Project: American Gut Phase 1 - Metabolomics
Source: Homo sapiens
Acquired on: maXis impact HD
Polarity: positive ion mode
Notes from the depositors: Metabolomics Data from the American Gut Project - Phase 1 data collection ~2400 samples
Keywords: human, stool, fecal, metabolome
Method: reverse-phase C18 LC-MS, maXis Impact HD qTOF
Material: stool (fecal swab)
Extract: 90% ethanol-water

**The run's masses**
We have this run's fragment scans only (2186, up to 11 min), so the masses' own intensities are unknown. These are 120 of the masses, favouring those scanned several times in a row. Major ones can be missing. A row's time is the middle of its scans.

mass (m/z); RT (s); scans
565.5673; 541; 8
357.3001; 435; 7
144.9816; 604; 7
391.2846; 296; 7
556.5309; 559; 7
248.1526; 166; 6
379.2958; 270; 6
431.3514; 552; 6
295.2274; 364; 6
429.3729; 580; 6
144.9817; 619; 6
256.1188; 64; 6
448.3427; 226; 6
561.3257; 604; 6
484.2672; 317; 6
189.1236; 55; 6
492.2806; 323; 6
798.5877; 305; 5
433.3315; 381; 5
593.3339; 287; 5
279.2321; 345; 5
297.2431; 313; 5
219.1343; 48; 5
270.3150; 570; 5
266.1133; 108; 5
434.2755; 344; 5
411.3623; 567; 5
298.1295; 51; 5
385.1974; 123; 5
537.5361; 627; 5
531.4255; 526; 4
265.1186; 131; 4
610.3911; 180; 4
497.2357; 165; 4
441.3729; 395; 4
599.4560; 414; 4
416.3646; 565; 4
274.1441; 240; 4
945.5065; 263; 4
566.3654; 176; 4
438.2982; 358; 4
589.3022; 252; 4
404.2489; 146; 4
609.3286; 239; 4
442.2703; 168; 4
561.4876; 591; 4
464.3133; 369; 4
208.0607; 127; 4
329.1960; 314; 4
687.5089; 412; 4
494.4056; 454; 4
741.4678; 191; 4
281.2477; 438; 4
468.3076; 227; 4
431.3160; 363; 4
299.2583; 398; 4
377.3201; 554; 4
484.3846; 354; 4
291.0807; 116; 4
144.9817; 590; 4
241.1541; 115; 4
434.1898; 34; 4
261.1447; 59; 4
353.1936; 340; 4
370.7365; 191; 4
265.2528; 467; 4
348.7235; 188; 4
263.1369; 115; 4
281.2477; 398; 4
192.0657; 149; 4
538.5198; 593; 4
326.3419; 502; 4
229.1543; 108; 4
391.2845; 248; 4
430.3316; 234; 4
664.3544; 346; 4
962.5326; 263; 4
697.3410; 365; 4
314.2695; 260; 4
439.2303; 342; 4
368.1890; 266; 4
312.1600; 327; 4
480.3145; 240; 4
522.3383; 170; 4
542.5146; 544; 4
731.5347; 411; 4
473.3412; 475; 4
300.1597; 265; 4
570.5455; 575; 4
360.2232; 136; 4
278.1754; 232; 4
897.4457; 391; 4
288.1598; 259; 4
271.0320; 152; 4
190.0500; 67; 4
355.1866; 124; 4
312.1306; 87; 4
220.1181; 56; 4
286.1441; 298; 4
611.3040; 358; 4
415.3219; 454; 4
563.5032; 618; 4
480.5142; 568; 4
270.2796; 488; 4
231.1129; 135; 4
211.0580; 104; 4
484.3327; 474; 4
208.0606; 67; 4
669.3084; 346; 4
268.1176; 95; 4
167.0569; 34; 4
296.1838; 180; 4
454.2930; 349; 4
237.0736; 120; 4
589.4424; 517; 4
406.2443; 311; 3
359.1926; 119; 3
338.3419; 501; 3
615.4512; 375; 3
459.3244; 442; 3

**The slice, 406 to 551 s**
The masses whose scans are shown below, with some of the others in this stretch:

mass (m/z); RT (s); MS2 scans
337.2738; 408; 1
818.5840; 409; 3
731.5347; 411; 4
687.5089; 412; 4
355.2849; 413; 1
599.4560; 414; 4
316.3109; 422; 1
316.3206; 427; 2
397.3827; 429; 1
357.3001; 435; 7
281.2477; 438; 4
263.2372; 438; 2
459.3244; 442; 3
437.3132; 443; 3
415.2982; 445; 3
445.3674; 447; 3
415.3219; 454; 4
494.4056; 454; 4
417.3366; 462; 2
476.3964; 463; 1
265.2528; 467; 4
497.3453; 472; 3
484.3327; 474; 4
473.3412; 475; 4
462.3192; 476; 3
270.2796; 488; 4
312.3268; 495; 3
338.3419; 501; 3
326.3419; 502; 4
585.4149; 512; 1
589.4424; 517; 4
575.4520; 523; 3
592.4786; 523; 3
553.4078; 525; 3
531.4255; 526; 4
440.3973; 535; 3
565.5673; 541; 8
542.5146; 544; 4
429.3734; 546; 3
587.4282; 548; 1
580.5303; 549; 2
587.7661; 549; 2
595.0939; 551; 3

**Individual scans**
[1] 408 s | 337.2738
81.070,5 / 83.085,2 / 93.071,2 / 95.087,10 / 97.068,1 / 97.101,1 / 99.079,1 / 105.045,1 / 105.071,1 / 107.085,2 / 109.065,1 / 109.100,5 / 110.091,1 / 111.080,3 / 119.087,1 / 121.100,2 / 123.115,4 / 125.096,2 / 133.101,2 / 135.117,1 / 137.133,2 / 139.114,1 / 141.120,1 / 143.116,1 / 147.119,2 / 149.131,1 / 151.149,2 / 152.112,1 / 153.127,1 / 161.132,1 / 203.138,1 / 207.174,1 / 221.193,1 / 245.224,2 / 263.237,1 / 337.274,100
Composition C21H37O3+; not identified further. A better scan would help confirm this. Estimated probability 0.93.
Peak formulas, by exact mass: 337.274 C21H37O3+ (precursor); 263.237 C18H31O+; 207.174 C14H23O+; 161.132 C12H17+; 153.127 C10H17O+; 137.133 C10H17+; 135.117 C10H15+; 133.101 C10H13+; 125.096 C8H13O+; 111.080 C7H11O+; 109.100 C8H13+; 109.065 C7H9O+; 107.085 C8H11+; 105.071 C8H9+; 97.101 C7H13+; 83.085 C6H11+; 81.070 C6H9+

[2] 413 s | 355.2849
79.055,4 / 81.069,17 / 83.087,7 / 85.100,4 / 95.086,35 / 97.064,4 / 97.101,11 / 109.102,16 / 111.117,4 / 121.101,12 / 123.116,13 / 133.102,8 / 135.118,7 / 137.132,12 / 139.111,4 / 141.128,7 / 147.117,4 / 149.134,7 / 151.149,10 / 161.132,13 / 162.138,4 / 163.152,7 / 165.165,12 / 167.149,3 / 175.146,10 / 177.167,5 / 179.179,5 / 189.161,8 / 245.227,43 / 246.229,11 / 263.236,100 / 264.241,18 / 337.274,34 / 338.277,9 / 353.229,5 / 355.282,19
MG 18:2, C21H38O4, [M+H]+ (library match).
Peak formulas, by exact mass: 355.282 C21H39O4+ (precursor); 337.274 C21H37O3+; 263.236 C18H31O+; 245.227 C18H29+; 179.179 C13H23+; 165.165 C12H21+; 161.132 C12H17+; 147.117 C11H15+; 141.128 C9H17O+; 137.132 C10H17+; 133.102 C10H13+; 121.101 C9H13+; 111.117 C8H15+; 109.102 C8H13+; 97.101 C7H13+; 97.064 C6H9O+; 95.086 C7H11+; 83.087 C6H11+; 81.069 C6H9+

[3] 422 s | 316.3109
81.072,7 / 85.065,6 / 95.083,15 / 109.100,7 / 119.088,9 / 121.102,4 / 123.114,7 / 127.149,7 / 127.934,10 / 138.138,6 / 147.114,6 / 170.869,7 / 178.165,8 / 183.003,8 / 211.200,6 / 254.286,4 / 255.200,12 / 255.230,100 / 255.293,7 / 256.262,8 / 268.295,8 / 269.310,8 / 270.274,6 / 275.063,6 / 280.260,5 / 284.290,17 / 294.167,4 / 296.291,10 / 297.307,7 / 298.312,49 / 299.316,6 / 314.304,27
Low-mass fragments fit 85.065 C5H9O+.

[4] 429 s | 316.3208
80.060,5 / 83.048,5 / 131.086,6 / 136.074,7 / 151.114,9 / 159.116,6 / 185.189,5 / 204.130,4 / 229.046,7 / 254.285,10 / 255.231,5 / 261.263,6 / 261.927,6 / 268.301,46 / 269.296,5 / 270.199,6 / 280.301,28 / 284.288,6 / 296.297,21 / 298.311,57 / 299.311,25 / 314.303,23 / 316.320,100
Composition C19H42NO2+; not identified further. Estimated probability 0.95.
Peak formulas, by exact mass: 316.320 C19H42NO2+ (precursor); 298.311 C19H40NO+; 280.301 C19H38N+; 268.301 C18H38N+; 254.285 C17H36N+

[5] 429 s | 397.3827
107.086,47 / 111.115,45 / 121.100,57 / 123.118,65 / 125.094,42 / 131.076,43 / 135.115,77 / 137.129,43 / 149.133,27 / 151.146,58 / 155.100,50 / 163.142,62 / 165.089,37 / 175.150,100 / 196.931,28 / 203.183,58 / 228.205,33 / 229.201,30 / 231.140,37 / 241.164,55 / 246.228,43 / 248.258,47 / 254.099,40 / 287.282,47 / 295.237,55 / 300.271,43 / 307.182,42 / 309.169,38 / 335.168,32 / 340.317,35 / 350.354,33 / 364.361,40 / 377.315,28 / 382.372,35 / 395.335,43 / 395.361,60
Tentative composition C29H49+. A better scan would help confirm this.

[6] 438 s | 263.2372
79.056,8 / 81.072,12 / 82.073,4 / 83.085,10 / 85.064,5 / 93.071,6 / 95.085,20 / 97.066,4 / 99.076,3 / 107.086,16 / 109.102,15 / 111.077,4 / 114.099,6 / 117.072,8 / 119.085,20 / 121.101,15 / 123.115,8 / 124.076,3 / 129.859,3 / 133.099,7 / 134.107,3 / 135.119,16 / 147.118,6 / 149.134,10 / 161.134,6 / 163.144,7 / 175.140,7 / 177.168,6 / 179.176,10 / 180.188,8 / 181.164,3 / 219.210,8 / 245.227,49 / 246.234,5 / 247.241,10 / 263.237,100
Composition C18H31O+; not identified further. Possibly formed in the source. Estimated probability 1.00.
Peak formulas, by exact mass: 263.237 C18H31O+ (precursor); 246.234 C18H30+•; 245.227 C18H29+; 219.210 C16H27+; 147.118 C11H15+; 121.101 C9H13+; 119.085 C9H11+; 107.086 C8H11+; 95.085 C7H11+; 85.064 C5H9O+; 83.085 C6H11+

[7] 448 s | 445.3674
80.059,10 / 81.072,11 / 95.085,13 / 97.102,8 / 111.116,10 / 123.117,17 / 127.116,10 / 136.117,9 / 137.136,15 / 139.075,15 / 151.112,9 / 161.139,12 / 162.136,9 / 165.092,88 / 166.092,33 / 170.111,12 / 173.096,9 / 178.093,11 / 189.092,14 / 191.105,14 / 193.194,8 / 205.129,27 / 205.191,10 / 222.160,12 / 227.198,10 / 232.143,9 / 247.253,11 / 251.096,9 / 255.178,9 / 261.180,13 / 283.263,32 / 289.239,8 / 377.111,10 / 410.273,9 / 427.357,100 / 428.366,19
Composition C29H49O3+; not identified further. Estimated probability 0.98.
Peak formulas, by exact mass: 428.366 C29H48O2+•; 427.357 C29H47O2+; 283.263 C18H35O2+; 193.194 C14H25+; 173.096 C12H13O+; 165.092 C10H13O2+; 151.112 C10H15O+; 139.075 C8H11O2+; 123.117 C9H15+; 111.116 C8H15+; 97.102 C7H13+; 95.085 C7H11+

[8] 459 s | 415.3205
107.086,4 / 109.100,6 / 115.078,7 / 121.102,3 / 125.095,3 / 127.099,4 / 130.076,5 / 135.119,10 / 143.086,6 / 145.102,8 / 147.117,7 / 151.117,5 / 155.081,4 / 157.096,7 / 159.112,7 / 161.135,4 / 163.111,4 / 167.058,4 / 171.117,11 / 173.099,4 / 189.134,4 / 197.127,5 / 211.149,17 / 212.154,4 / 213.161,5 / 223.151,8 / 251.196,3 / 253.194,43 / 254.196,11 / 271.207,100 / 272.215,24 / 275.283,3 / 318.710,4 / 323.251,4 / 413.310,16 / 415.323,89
Tentative composition C27H43O3+. A better scan would help confirm this.

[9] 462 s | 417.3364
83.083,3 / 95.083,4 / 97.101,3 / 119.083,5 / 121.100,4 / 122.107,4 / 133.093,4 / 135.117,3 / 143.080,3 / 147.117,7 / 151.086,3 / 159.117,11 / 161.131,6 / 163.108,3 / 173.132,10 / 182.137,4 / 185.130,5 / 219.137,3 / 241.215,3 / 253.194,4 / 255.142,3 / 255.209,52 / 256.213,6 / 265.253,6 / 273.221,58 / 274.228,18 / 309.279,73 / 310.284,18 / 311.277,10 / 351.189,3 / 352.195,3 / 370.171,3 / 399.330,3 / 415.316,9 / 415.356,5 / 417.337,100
[M+H]+ of C27H44O3; probably Tigogenin, CC1CCC2(OC1)OC1CC3C4CCC5CC(O)CCC5(C)C4CCC3(C)C1C2C or a near isomer. Estimated probability 0.73.
Peak formulas, by exact mass: 417.337 C27H45O3+ (precursor); 309.279 C20H37O2+; 273.221 C19H29O+; 265.253 C18H33O+; 173.132 C13H17+; 159.117 C12H15+; 147.117 C11H15+; 121.100 C9H13+
Chance of each structure for C27H44O3 [M+H]+: 0.26 Tigogenin, CC1CCC2(OC1)OC1CC3C4CCC5CC(O)CCC5(C)C4CCC3(C)C1C2C; 0.18 CC1CCC2(OC1)OC1CC3C4CCC5CCC(O)CC5(C)C4CCC3(C)C1C2C; 0.08 CC1=C(CCC(C)CO)OC2CC3C4CCC5CC(O)CCC5(C)C4CCC3(C)C12; 0.06 CC1CCC2(OC1)OC1CC3C4CCC5C(O)CCCC5(C)C4CCC3(C)C1C2C; 0.05 CC1CCC2(OC1)OC1CC3C4CCC5CCCCC5(C)C4CC(O)C3(C)C1C2C; 0.37 other

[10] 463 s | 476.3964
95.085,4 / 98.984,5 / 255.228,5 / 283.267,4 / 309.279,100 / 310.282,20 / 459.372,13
Tentative composition C26H54NO6+. A better scan would help confirm this. Much of the strong signal is not assigned to this ion.

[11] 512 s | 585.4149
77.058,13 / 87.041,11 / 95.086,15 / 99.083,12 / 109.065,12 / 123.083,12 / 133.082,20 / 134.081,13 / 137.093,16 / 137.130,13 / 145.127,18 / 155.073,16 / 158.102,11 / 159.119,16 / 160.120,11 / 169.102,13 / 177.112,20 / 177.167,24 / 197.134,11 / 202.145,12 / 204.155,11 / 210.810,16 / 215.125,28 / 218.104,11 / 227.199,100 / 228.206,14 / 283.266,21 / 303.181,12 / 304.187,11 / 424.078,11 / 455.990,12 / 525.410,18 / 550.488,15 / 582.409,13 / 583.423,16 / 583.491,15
Low-mass fragments fit 134.081 C5H12NO3+, 109.065 C7H9O+.

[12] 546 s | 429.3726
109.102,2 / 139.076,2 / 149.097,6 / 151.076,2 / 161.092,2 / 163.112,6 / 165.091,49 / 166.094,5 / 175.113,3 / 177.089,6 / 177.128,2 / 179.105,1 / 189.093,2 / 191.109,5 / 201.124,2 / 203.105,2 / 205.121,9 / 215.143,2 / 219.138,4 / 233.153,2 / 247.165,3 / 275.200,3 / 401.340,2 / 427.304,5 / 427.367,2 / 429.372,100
Composition C29H49O2+; not identified further. A better scan would help confirm this. Estimated probability 0.97.
Peak formulas, by exact mass: 429.372 C29H49O2+ (precursor); 275.200 C18H27O2+; 219.138 C14H19O2+; 177.128 C12H17O+; 165.091 C10H13O2+; 163.112 C11H15O+; 151.076 C9H11O2+

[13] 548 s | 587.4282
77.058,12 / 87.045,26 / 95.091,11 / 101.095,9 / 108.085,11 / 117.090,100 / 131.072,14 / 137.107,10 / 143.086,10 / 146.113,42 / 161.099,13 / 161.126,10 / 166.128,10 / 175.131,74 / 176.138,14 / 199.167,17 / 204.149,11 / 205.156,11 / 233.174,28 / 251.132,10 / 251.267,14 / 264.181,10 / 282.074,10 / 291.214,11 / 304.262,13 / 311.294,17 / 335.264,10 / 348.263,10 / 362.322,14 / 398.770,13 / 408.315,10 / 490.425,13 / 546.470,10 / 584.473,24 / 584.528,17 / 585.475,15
Low-mass fragments fit 143.086 C11H11+, 137.107 C8H13N2+.

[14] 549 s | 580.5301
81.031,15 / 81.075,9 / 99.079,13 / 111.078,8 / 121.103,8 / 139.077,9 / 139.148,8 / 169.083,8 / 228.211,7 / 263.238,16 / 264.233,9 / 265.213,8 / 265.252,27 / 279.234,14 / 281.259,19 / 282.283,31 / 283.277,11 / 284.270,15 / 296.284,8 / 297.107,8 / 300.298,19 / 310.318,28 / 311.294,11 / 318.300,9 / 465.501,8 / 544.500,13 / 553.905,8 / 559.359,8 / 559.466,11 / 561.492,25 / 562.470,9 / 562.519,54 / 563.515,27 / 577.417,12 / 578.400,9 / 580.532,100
A weak lead: Cer 36:2;O3, C36H69NO4, [M+H]+.

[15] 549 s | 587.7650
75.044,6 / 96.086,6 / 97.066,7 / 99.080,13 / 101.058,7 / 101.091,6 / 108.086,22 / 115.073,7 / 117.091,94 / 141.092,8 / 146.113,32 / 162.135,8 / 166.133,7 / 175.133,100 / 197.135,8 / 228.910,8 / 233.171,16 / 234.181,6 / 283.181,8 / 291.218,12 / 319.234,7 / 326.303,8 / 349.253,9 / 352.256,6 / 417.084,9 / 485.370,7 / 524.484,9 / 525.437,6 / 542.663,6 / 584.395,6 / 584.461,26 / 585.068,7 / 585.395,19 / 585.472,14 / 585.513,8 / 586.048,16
Low-mass fragments fit 117.091 C6H13O2+, 75.044 C3H7O2+.

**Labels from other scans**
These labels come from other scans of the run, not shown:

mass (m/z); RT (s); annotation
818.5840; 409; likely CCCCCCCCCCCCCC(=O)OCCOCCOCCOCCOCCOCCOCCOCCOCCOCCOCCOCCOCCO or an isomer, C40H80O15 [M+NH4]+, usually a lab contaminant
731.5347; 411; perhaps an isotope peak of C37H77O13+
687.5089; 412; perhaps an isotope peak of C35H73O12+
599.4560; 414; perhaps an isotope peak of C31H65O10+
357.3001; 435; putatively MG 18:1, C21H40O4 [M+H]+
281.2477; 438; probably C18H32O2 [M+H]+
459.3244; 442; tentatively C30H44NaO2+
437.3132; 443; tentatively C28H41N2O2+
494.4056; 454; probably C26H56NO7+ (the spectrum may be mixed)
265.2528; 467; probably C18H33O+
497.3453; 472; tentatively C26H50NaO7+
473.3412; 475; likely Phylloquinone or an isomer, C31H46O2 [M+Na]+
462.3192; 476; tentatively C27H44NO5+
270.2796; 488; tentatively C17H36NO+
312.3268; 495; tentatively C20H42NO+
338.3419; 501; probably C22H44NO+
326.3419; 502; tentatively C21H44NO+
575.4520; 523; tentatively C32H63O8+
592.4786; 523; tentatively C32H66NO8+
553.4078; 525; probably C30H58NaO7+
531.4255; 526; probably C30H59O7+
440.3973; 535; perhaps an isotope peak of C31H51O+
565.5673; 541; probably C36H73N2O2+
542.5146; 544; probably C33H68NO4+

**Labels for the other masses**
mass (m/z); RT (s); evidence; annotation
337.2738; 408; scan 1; probably C21H37O3+
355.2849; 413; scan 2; putatively MG 18:2, C21H38O4 [M+H]+
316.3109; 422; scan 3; no label
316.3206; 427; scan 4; C19H42NO2+
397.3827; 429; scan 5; tentatively C29H49+
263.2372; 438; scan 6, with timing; probably [M+H-H2O]+ of the molecule that gives 281.2477 (C18H32O2)
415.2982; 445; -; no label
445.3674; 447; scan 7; C29H49O3+
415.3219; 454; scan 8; tentatively C27H43O3+
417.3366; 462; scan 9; likely Tigogenin or an isomer, C27H44O3 [M+H]+
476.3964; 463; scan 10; tentatively C26H54NO6+ (the spectrum may be mixed)
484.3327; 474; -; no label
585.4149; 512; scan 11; no label
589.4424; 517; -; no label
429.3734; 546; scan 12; probably C29H49O2+
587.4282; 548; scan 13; no label
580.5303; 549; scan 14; tentatively Cer 36:2;O3, C36H69NO4 [M+H]+
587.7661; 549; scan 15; no label
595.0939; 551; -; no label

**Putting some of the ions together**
- At 438 s, 2 masses probably come from one molecule, C18H32O2: 281.2477 [M+H]+ and 263.2372 [M+H-H2O]+.